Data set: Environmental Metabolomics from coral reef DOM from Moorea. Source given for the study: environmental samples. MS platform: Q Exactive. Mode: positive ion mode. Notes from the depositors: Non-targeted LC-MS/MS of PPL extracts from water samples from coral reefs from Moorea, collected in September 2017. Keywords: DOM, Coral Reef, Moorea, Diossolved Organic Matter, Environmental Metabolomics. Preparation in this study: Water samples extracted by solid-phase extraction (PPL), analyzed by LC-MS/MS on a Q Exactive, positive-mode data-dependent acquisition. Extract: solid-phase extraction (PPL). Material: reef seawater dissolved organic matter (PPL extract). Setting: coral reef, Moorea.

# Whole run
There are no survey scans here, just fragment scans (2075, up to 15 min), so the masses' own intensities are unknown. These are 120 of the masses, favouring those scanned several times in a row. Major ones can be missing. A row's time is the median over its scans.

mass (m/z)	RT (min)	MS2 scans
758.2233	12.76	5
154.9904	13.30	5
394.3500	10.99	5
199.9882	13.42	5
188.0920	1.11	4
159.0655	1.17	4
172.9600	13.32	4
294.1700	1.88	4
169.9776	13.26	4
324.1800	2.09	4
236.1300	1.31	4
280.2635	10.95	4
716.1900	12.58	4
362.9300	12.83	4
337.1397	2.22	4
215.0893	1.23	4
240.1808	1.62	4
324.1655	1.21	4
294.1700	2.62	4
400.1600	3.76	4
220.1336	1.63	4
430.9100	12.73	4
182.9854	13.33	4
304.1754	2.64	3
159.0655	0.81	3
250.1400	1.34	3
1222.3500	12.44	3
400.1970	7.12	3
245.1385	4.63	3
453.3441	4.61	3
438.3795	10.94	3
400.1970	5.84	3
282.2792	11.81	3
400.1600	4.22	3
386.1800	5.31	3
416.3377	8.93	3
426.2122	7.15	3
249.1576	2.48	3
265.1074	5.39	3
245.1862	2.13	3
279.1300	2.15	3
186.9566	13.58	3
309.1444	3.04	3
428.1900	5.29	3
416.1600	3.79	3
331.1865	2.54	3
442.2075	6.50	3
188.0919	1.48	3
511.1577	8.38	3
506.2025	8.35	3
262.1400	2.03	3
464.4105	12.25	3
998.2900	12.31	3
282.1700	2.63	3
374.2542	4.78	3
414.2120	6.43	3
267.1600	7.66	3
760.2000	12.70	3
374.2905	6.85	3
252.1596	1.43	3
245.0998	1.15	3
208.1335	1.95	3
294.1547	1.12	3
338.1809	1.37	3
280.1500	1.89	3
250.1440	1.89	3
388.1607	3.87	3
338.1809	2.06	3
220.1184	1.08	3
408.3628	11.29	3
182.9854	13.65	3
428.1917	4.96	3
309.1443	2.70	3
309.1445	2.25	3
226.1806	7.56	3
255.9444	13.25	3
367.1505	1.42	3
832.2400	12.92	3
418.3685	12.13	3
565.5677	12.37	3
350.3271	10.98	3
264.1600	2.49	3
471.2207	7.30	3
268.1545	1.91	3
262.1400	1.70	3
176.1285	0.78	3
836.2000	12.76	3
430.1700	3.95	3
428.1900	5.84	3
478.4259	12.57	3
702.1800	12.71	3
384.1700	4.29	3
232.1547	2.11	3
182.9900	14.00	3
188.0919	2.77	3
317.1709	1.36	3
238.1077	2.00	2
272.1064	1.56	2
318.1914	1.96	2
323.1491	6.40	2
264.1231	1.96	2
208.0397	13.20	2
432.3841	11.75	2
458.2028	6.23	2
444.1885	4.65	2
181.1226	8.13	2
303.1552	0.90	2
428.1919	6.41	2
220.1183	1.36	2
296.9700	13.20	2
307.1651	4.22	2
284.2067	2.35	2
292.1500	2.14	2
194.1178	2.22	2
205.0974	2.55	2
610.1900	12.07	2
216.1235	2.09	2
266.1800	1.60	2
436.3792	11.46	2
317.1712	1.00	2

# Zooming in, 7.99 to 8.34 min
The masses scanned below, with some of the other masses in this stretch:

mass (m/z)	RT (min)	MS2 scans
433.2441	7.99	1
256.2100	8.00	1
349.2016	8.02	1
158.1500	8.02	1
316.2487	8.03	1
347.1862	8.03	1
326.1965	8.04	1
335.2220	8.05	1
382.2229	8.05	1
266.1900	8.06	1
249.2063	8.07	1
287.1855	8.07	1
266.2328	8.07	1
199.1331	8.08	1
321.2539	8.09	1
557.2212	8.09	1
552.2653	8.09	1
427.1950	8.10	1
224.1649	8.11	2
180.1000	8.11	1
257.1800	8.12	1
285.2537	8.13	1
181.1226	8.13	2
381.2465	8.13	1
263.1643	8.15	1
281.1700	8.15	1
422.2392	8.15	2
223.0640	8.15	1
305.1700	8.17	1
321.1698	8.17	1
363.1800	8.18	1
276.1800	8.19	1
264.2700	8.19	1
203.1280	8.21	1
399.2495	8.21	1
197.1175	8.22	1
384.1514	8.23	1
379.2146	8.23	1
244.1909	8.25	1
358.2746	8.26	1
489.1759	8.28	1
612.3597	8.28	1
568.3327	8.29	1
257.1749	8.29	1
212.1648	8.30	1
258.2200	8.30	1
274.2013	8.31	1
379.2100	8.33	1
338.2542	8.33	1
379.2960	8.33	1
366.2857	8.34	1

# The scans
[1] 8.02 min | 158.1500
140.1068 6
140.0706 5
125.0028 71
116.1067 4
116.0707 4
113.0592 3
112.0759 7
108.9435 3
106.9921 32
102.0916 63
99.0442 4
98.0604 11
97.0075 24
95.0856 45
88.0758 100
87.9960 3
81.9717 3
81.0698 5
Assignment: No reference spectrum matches. Formula: undetermined.

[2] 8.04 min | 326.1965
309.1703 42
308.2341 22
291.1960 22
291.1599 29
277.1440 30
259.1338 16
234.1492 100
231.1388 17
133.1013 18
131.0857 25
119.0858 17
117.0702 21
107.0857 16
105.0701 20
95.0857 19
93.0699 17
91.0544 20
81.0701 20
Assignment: Composition C17H28NO5+; not identified further. Confidence 0.97.
Assigned peaks: 81.0701 = C6H9+; 91.0544 = C7H7+; 93.0699 = C7H9+; 95.0857 = C7H11+; 105.0701 = C8H9+; 107.0857 = C8H11+; 117.0702 = C9H9+; 119.0858 = C9H11+; 131.0857 = C10H11+; 133.1013 = C10H13+; 231.1388 = C15H19O2+; 234.1492 = C14H20NO2+ (C3H8O3 lost); 259.1338 = C16H19O3+; 277.1440 = C16H21O4+; 291.1599 = C17H23O4+ (H2O + NH3 lost); 309.1703 = C17H25O5+ (NH3 lost)

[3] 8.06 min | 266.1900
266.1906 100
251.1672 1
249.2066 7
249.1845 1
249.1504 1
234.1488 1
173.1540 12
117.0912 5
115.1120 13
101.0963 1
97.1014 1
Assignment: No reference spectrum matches. Formula: undetermined. Fragments with one fitting formula: 173.1540 C10H21O2+, 117.0912 C6H13O2+, 115.1120 C7H15O+, 97.1014 C7H13+.

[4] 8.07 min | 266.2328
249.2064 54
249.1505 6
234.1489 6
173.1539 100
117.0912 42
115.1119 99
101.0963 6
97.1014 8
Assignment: [M+NH4]+ of C13H28O4, probably Tri(propylene glycol) butyl ether, CCCCOCC(C)OCC(C)OCC(C)O. Confidence 0.71. Class: Organooxygen compounds.
Ranked candidates for C13H28O4 [M+NH4]+: Tri(propylene glycol) butyl ether, CCCCOCC(C)OCC(C)OCC(C)O: 0.71; 3-[3-(3-butoxypropoxy)propoxy]propan-1-ol, CCCCOCCCOCCCOCCCO: 0.08; none of these: 0.21
Assigned peaks: 97.1014 = C7H13+; 101.0963 = C6H13O+; 115.1119 = C7H15O+ (*C(C)COCCCC); 117.0912 = C6H13O2+ (*CC(C)OCC(C)O); 173.1539 = C10H21O2+ (*C(C)COC(C)COCCCC); 249.2064 = C13H29O4+ (NH3 lost)

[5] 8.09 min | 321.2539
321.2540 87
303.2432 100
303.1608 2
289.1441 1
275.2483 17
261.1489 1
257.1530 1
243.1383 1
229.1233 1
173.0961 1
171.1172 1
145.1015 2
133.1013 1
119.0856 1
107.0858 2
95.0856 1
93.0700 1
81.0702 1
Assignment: Composition C19H33N2O2+; not identified further. Confidence 0.99.
Assigned peaks: 275.2483 = C18H31N2+ (CH2O2 lost); 303.2432 = C19H31N2O+ (H2O lost); 321.2540 = C19H33N2O2+ precursor

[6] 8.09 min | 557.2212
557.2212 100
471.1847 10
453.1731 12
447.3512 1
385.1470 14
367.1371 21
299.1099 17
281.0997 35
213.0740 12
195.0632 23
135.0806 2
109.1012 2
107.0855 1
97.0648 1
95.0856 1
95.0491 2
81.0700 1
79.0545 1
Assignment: [M+Na]+ of C24H38O13, probably CC(O)CC(=O)OC(C)CC(=O)OC(C)CC(=O)OC(C)CC(=O)OC(C)CC(=O)OC(C)CC(=O)O. Confidence 0.78. Class: Carboxylic acids and derivatives.
Ranked candidates for C24H38O13 [M+Na]+: CC(O)CC(=O)OC(C)CC(=O)OC(C)CC(=O)OC(C)CC(=O)OC(C)CC(=O)OC(C)CC(=O)O: 0.78; none of these: 0.22
Assigned peaks: 79.0545 = C6H7+; 81.0700 = C6H9+; 95.0491 = C6H7O+; 95.0856 = C7H11+; 97.0648 = C6H9O+; 107.0855 = C8H11+; 109.1012 = C8H13+; 135.0806 = C9H11O+; 195.0632 = C8H12NaO4+; 213.0740 = C8H14NaO5+; 281.0997 = C12H18NaO6+; 299.1099 = C12H20NaO7+; 367.1371 = C16H24NaO8+; 385.1470 = C16H26NaO9+; 453.1731 = C20H30NaO10+; 471.1847 = C20H32NaO11+ (C4H6O2 lost); 557.2212 = C24H38NaO13+ precursor

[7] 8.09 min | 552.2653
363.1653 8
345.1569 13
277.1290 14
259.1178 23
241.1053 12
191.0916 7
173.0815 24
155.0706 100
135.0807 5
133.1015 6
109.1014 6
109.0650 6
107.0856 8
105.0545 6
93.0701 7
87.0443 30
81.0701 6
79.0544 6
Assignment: Elutes with scan 6, and the two masses fit one molecule, C24H38O13, as [M+Na]+ there and [M+NH4]+ here. [M+NH4]+ of C24H38O13, probably CC(O)CC(=O)OC(C)CC(=O)OC(C)CC(=O)OC(C)CC(=O)OC(C)CC(=O)OC(C)CC(=O)O. Confidence 0.73. Class: Carboxylic acids and derivatives.
Ranked candidates for C24H38O13 [M+NH4]+: CC(O)CC(=O)OC(C)CC(=O)OC(C)CC(=O)OC(C)CC(=O)OC(C)CC(=O)OC(C)CC(=O)O: 0.73; none of these: 0.27
Assigned peaks: 79.0544 = C6H7+; 81.0701 = C6H9+; 87.0443 = C4H7O2+; 93.0701 = C7H9+; 105.0545 = C4H9O3+; 107.0856 = C8H11+; 109.0650 = C7H9O+; 109.1014 = C8H13+; 133.1015 = C10H13+; 135.0807 = C9H11O+; 155.0706 = C8H11O3+; 173.0815 = C8H13O4+; 191.0916 = C8H15O5+; 259.1178 = C12H19O6+; 277.1290 = C12H21O7+; 363.1653 = C16H27O9+

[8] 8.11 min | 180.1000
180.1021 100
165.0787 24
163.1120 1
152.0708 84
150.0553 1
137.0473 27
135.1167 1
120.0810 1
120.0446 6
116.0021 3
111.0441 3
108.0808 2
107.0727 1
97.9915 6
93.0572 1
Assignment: C10H14NO2+; most likely C10H13NO2 as [M+H]+. No structure assigned. Confidence 0.89.
Assigned peaks: 120.0446 = C7H6NO+ (C3H8O lost); 137.0473 = C7H7NO2+•; 152.0708 = C8H10NO2+ (C2H4 lost); 165.0787 = C9H11NO2+•; 180.1021 = C10H14NO2+ precursor

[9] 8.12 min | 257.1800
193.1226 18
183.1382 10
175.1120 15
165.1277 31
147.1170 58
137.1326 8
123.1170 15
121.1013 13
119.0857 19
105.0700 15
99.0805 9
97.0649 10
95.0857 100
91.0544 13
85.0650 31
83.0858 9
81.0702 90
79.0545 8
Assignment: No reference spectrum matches. Formula: undetermined. Fragments with one fitting formula: 137.1326 C10H17+, 123.1170 C9H15+, 121.1013 C9H13+, 95.0857 C7H11+, 83.0858 C6H11+, 81.0702 C6H9+, 79.0545 C6H7+.

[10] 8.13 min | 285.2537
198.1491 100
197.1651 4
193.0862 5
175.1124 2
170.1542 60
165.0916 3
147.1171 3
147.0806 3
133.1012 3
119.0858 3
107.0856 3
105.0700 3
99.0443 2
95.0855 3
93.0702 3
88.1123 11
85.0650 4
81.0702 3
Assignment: Tentatively N,N'-dipentylhexanediamide, CCCCCNC(=O)CCCCC(=O)NCCCCC (C16H32N2O2, [M+H]+). Confidence 0.56. Class: Fatty Acyls.
Ranked candidates for C16H32N2O2 [M+H]+: N,N'-dipentylhexanediamide, CCCCCNC(=O)CCCCC(=O)NCCCCC: 0.56; N,N'-bis(3-methylbutyl)hexanediamide, CC(C)CCNC(=O)CCCCC(=O)NCCC(C)C: 0.06; none of these: 0.38
Assigned peaks: 85.0650 = C5H9O+; 88.1123 = C5H14N+; 170.1542 = C10H20NO+; 197.1651 = C11H21N2O+ (C5H12O lost); 198.1491 = C11H20NO2+ (C5H13N lost)

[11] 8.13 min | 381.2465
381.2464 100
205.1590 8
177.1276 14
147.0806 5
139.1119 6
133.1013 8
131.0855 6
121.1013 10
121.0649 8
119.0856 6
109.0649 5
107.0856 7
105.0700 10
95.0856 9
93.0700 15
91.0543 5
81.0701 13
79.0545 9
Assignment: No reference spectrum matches. Formula candidates: C22H37O3S+ 0.50. Fragments with one fitting formula: 139.1119 C9H15O+, 133.1013 C10H13+, 131.0855 C10H11+, 121.1013 C9H13+, 121.0649 C8H9O+, 119.0856 C9H11+, 109.0649 C7H9O+, 107.0856 C8H11+, 105.0700 C8H9+, 95.0856 C7H11+, 93.0700 C7H9+, 91.0543 C7H7+, 81.0701 C6H9+, 79.0545 C6H7+. Often a marker: 91.0543 (benzyl or tropylium); isomers are possible.

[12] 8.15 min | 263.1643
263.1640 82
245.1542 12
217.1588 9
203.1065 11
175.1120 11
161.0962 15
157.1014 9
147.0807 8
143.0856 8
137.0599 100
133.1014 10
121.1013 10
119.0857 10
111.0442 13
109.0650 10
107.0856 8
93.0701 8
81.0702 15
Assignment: Composition C16H23O3+; not identified further. Confidence 1.00.
Assigned peaks: 81.0702 = C6H9+; 93.0701 = C7H9+; 107.0856 = C8H11+; 109.0650 = C7H9O+; 111.0442 = C6H7O2+; 119.0857 = C9H11+; 121.1013 = C9H13+; 133.1014 = C10H13+; 137.0599 = C8H9O2+; 143.0856 = C11H11+; 147.0807 = C10H11O+; 157.1014 = C12H13+; 161.0962 = C11H13O+; 175.1120 = C12H15O+ (C4H8O2 lost); 203.1065 = C13H15O2+ (C3H8O lost); 217.1588 = C15H21O+ (CH2O2 lost); 245.1542 = C16H21O2+ (H2O lost); 263.1640 = C16H23O3+ precursor

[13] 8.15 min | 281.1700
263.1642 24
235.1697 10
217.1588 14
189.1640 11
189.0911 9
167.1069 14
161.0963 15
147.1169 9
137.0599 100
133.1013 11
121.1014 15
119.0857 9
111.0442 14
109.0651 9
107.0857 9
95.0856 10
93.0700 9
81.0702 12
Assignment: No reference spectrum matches. Formula: undetermined. Fragments with one fitting formula: 147.1169 C11H15+, 133.1013 C10H13+, 121.1014 C9H13+, 119.0857 C9H11+, 109.0651 C7H9O+, 107.0857 C8H11+, 95.0856 C7H11+, 93.0700 C7H9+, 81.0702 C6H9+.

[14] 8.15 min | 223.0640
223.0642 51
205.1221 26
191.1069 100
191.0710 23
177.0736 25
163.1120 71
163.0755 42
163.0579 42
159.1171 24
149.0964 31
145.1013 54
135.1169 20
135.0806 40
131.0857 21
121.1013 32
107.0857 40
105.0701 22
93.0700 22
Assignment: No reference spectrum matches. Formula: undetermined. Fragments with one fitting formula: 135.0806 C9H11O+, 131.0857 C10H11+, 107.0857 C8H11+, 105.0701 C8H9+, 93.0700 C7H9+.

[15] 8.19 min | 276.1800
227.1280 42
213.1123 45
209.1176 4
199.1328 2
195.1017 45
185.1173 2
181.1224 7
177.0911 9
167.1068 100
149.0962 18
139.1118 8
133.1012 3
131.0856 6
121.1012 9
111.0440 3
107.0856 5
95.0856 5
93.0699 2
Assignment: C13H26NO5+; most likely C13H22O5 as [M+NH4]+. No structure assigned. Confidence 1.00.
Ranked candidates for C13H22O5 [M+NH4]+: dimethyl 4-oxoundecanedioate, COC(=O)CCCCCCC(=O)CCC(=O)OC: 0.43; dimethyl 6-oxoundecanedioate, COC(=O)CCCCC(=O)CCCCC(=O)OC: 0.09; dimethyl 5-oxoundecanedioate, COC(=O)CCCCCC(=O)CCCC(=O)OC: 0.06; dimethyl 2-(4-oxobutyl)heptanedioate, COC(=O)CCCCC(CCCC=O)C(=O)OC: 0.06; none of these: 0.36
Assigned peaks: 95.0856 = C7H11+; 107.0856 = C8H11+; 121.1012 = C9H13+; 131.0856 = C10H11+; 139.1118 = C9H15O+; 149.0962 = C10H13O+; 167.1068 = C10H15O2+; 177.0911 = C11H13O2+; 181.1224 = C11H17O2+; 195.1017 = C11H15O3+; 213.1123 = C11H17O4+; 227.1280 = C12H19O4+

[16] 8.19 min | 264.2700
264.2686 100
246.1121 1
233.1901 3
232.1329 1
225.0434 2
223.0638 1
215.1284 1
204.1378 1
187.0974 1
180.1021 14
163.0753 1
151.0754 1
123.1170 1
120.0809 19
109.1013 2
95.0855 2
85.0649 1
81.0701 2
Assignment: Likely siloxane background ion. A better scan would help confirm this. Confidence 0.93.

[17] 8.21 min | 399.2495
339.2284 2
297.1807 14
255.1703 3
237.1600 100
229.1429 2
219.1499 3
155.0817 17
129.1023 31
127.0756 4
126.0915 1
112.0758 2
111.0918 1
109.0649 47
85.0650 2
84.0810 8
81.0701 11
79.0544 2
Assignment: C20H35N2O6+; most likely C20H34N2O6 as [M+H]+. No structure assigned. Confidence 0.95.
Assigned peaks: 81.0701 = C6H9+; 84.0810 = C5H10N+; 109.0649 = C7H9O+; 127.0756 = C7H11O2+; 129.1023 = C6H13N2O+; 155.0817 = C7H11N2O2+; 237.1600 = C13H21N2O2+; 297.1807 = C15H25N2O4+

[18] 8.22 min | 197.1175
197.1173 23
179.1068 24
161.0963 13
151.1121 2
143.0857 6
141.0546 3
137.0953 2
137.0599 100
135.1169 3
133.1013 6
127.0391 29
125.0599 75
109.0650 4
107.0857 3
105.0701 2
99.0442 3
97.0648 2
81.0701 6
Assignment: Composition C11H17O3+; not identified further. Confidence 1.00.
Assigned peaks: 81.0701 = C6H9+; 109.0650 = C7H9O+ (C4H8O2 lost); 125.0599 = C7H9O2+ (C4H8O lost); 127.0391 = C6H7O3+ (C5H10 lost); 133.1013 = C10H13+ (CH2O2 + H2O lost); 137.0599 = C8H9O2+ (C3H8O lost); 143.0857 = C11H11+ (3 H2O lost); 161.0963 = C11H13O+ (2 H2O lost); 179.1068 = C11H15O2+ (H2O lost); 197.1173 = C11H17O3+ precursor

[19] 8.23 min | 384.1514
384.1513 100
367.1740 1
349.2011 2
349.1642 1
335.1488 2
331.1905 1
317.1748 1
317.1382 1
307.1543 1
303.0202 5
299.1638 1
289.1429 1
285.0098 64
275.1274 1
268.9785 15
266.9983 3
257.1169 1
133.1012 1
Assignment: Likely siloxane background ion. Confidence 0.95.

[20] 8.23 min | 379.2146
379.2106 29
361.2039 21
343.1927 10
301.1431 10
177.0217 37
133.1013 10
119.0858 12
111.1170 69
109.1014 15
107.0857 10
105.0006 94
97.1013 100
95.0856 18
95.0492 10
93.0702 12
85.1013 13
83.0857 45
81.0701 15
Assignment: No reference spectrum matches. Formula candidates: C18H35O6S+ 0.08. Precursor loses H2O to 361.2039, 2 H2O to 343.1927. Fragments with one fitting formula: 133.1013 C10H13+, 119.0858 C9H11+, 111.1170 C8H15+, 109.1014 C8H13+, 107.0857 C8H11+, 97.1013 C7H13+, 95.0856 C7H11+, 95.0492 C6H7O+, 93.0702 C7H9+, 85.1013 C6H13+, 83.0857 C6H11+, 81.0701 C6H9+.

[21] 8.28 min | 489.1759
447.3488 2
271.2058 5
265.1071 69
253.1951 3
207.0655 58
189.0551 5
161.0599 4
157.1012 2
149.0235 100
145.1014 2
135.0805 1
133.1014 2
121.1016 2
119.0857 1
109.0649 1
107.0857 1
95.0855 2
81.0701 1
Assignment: C25H29O10+; most likely C25H28O10 as [M+H]+. No structure assigned. Confidence 0.70. Class: Carboxylic acids and derivatives.
Ranked candidates for C25H28O10 [M+H]+: CC(O)COC(=O)c1ccc(C(=O)OCC(C)OC(=O)c2ccc(C(=O)OCC(C)O)cc2)cc1: 0.12; none of these: 0.88
Assigned peaks: 149.0235 = C8H5O3+; 161.0599 = C10H9O2+; 189.0551 = C11H9O3+; 207.0655 = C11H11O4+; 265.1071 = C14H17O5+

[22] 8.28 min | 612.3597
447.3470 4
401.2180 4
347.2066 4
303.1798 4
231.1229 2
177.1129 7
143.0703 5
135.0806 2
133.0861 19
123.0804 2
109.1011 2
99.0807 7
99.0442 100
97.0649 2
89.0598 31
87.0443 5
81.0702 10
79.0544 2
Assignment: C28H54NO13+; most likely C28H50O13 as [M+NH4]+. No structure assigned. Confidence 0.98.
Assigned peaks: 81.0702 = C6H9+; 87.0443 = C4H7O2+; 89.0598 = C4H9O2+; 99.0442 = C5H7O2+; 99.0807 = C6H11O+; 133.0861 = C6H13O3+; 143.0703 = C7H11O3+; 177.1129 = C8H17O4+; 347.2066 = C17H31O7+

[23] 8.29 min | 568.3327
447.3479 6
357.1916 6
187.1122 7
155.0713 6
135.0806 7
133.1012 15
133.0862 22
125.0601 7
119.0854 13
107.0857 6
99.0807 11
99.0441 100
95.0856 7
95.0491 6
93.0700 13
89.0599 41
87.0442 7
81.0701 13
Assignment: C26H50NO12+; most likely C26H46O12 as [M+NH4]+. No structure assigned. Confidence 0.75.
Assigned peaks: 81.0701 = C6H9+; 87.0442 = C4H7O2+; 89.0599 = C4H9O2+; 93.0700 = C7H9+; 95.0491 = C6H7O+; 95.0856 = C7H11+; 99.0441 = C5H7O2+; 99.0807 = C6H11O+; 107.0857 = C8H11+; 119.0854 = C9H11+; 125.0601 = C7H9O2+; 133.0862 = C6H13O3+; 133.1012 = C10H13+; 135.0806 = C9H11O+; 155.0713 = C8H11O3+; 187.1122 = C13H15O+

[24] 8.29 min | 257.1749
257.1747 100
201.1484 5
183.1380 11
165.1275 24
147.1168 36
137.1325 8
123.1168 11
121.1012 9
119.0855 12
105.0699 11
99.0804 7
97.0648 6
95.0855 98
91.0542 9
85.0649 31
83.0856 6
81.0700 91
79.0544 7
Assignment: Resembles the [M+H]+ spectrum of FA 12:2;O2 (m/z 229.1434); the precursor differs by +C2H4. 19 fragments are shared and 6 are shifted. So [M+H]+ of C14H24O4. Reads as C2H4 more (chain two carbons longer, or two methyls). The link is tentative.
Assigned peaks: 79.0544 = C6H7+; 81.0700 = C6H9+; 83.0856 = C6H11+; 85.0649 = C5H9O+; 91.0542 = C7H7+; 95.0855 = C7H11+; 97.0648 = C6H9O+; 99.0804 = C6H11O+; 105.0699 = C8H9+; 119.0855 = C9H11+; 121.1012 = C9H13+; 123.1168 = C9H15+; 137.1325 = C10H17+; 147.1168 = C11H15+; 165.1275 = C11H17O+ (C3H8O3 lost); 183.1380 = C11H19O2+ (C3H6O2 lost); 257.1747 = C14H25O4+ precursor

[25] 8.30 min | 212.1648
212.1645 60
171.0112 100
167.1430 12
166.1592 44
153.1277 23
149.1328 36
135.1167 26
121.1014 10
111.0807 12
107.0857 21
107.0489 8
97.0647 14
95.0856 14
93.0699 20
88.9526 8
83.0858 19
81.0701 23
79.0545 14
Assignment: Composition C12H22NO2+; not identified further. Confidence 1.00.
Ranked candidates: azacyclotridecane-2,13-dione, O=C1CCCCCCCCCCC(=O)N1 as [M+H]+: 0.16; 12-amino-12-oxododecanoic acid, NC(=O)CCCCCCCCCCC(=O)O as [M+H-H2O]+ (in silico): 0.09; none of these: 0.75
Assigned peaks: 79.0545 = C6H7+; 81.0701 = C6H9+; 83.0858 = C6H11+; 93.0699 = C7H9+; 95.0856 = C7H11+; 97.0647 = C6H9O+; 107.0489 = C7H7O+; 107.0857 = C8H11+; 111.0807 = C7H11O+; 121.1014 = C9H13+ (C3H9NO2 lost); 135.1167 = C10H15+ (C2H7NO2 lost); 149.1328 = C11H17+ (CH5NO2 lost); 153.1277 = C10H17O+ (C2H5NO lost); 166.1592 = C11H20N+ (CH2O2 lost); 167.1430 = C11H19O+ (CH3NO lost); 212.1645 = C12H22NO2+ precursor

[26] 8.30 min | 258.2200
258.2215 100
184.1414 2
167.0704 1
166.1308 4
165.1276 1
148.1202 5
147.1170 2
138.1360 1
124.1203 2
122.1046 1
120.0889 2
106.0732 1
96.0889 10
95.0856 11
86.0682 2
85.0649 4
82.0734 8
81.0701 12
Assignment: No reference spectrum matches. Formula: undetermined. Fragments with one fitting formula: 147.1170 C11H15+, 95.0856 C7H11+, 81.0701 C6H9+.

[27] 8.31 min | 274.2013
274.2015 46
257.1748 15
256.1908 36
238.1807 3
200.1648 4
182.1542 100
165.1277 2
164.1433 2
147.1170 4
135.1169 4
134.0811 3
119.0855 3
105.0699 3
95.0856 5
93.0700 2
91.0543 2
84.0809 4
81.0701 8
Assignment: Comes out with scan 24, and together they fit one molecule, C14H24O4, as [M+H]+ there and [M+NH4]+ here. That would make the ion C14H28NO4+.
Assigned peaks: 81.0701 = C6H9+; 84.0809 = C5H10N+; 95.0856 = C7H11+; 135.1169 = C10H15+; 147.1170 = C11H15+; 182.1542 = C11H20NO+ (C3H8O3 lost); 200.1648 = C11H22NO2+ (C3H6O2 lost); 256.1908 = C14H26NO3+ (H2O lost); 257.1748 = C14H25O4+ (NH3 lost); 274.2015 = C14H28NO4+ precursor

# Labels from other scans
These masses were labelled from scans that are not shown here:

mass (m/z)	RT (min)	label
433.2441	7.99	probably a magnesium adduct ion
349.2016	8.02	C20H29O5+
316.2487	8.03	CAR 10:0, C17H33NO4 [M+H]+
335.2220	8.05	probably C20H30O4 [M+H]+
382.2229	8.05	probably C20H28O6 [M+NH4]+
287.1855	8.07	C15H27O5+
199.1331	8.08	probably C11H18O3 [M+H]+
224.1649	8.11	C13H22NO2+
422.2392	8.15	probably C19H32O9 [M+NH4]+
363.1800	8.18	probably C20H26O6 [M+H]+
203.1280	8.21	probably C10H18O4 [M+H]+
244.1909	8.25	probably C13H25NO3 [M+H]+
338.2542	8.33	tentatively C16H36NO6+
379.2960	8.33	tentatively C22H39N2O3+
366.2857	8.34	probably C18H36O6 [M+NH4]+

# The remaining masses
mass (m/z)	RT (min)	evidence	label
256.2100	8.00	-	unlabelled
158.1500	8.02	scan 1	unlabelled
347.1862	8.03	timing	probably [M+H-H2O]+ of the molecule that gives 382.2229 (C20H28O6)
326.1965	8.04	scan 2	C17H28NO5+
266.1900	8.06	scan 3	unlabelled
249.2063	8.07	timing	probably [M+H]+ of the molecule that gives 266.2328 (likely Tri(propylene glycol) butyl ether), usually a lab contaminant
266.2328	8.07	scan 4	likely Tri(propylene glycol) butyl ether, C13H28O4 [M+NH4]+, usually a lab contaminant
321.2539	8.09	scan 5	C19H33N2O2+
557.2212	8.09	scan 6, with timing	probably [M+Na]+ of the molecule that gives 552.2653 (C24H38O13), usually a lab contaminant
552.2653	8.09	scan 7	likely CC(O)CC(=O)OC(C)CC(=O)OC(C)CC(=O)OC(C)CC(=O)OC(C)CC(=O)OC(C)CC(=O)O, C24H38O13 [M+NH4]+, usually a lab contaminant
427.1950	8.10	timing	probably [M+Na]+ of the molecule that gives 422.2392 (C19H32O9)
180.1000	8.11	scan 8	probably C10H13NO2 [M+H]+
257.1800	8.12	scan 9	unlabelled
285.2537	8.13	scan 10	tentatively N,N'-dipentylhexanediamide, C16H32N2O2 [M+H]+, usually a lab contaminant
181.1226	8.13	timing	probably [M+H-H2O]+ of the molecule that gives 199.1331 (C11H18O3)
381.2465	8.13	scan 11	unlabelled
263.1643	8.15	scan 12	C16H23O3+
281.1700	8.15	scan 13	unlabelled
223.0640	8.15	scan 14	unlabelled
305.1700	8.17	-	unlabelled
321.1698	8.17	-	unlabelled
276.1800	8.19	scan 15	probably C13H22O5 [M+NH4]+
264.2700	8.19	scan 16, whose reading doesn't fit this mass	unlabelled
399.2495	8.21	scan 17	probably C20H34N2O6 [M+H]+
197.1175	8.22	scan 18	C11H17O3+
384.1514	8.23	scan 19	probably a siloxane background ion
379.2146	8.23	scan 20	unlabelled
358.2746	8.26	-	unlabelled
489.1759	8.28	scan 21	probably C25H28O10 [M+H]+
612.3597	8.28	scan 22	probably C28H50O13 [M+NH4]+
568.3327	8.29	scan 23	probably C26H46O12 [M+NH4]+
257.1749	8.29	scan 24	probably C14H24O4 [M+H]+
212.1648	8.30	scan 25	C12H22NO2+
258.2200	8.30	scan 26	unlabelled
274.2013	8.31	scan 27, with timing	probably [M+NH4]+ of the molecule that gives 257.1749 (C14H24O4)
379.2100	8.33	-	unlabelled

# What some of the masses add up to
- At 8.05 min, 2 masses probably come from one molecule, C20H28O6: 382.2229 [M+NH4]+ and 347.1862 [M+H-H2O]+.
- At 8.07 min, 2 masses probably come from one molecule, likely Tri(propylene glycol) butyl ether (C13H28O4), usually a lab contaminant: 266.2328 [M+NH4]+ and 249.2063 [M+H]+.
- At 8.08 min, 2 masses probably come from one molecule, C11H18O3: 199.1331 [M+H]+ and 181.1226 [M+H-H2O]+.
- At 8.09 min, 2 masses probably come from one molecule, likely CC(O)CC(=O)OC(C)CC(=O)OC(C)CC(=O)OC(C)CC(=O)OC(C)CC(=O)OC(C)CC(=O)O (C24H38O13), usually a lab contaminant: 552.2653 [M+NH4]+ and 557.2212 [M+Na]+.
- At 8.15 min, 2 masses probably come from one molecule, C19H32O9: 422.2392 [M+NH4]+ and 427.1950 [M+Na]+.
- At 8.29 min, 2 masses probably come from one molecule, C14H24O4: 257.1749 [M+H]+ and 274.2013 [M+NH4]+.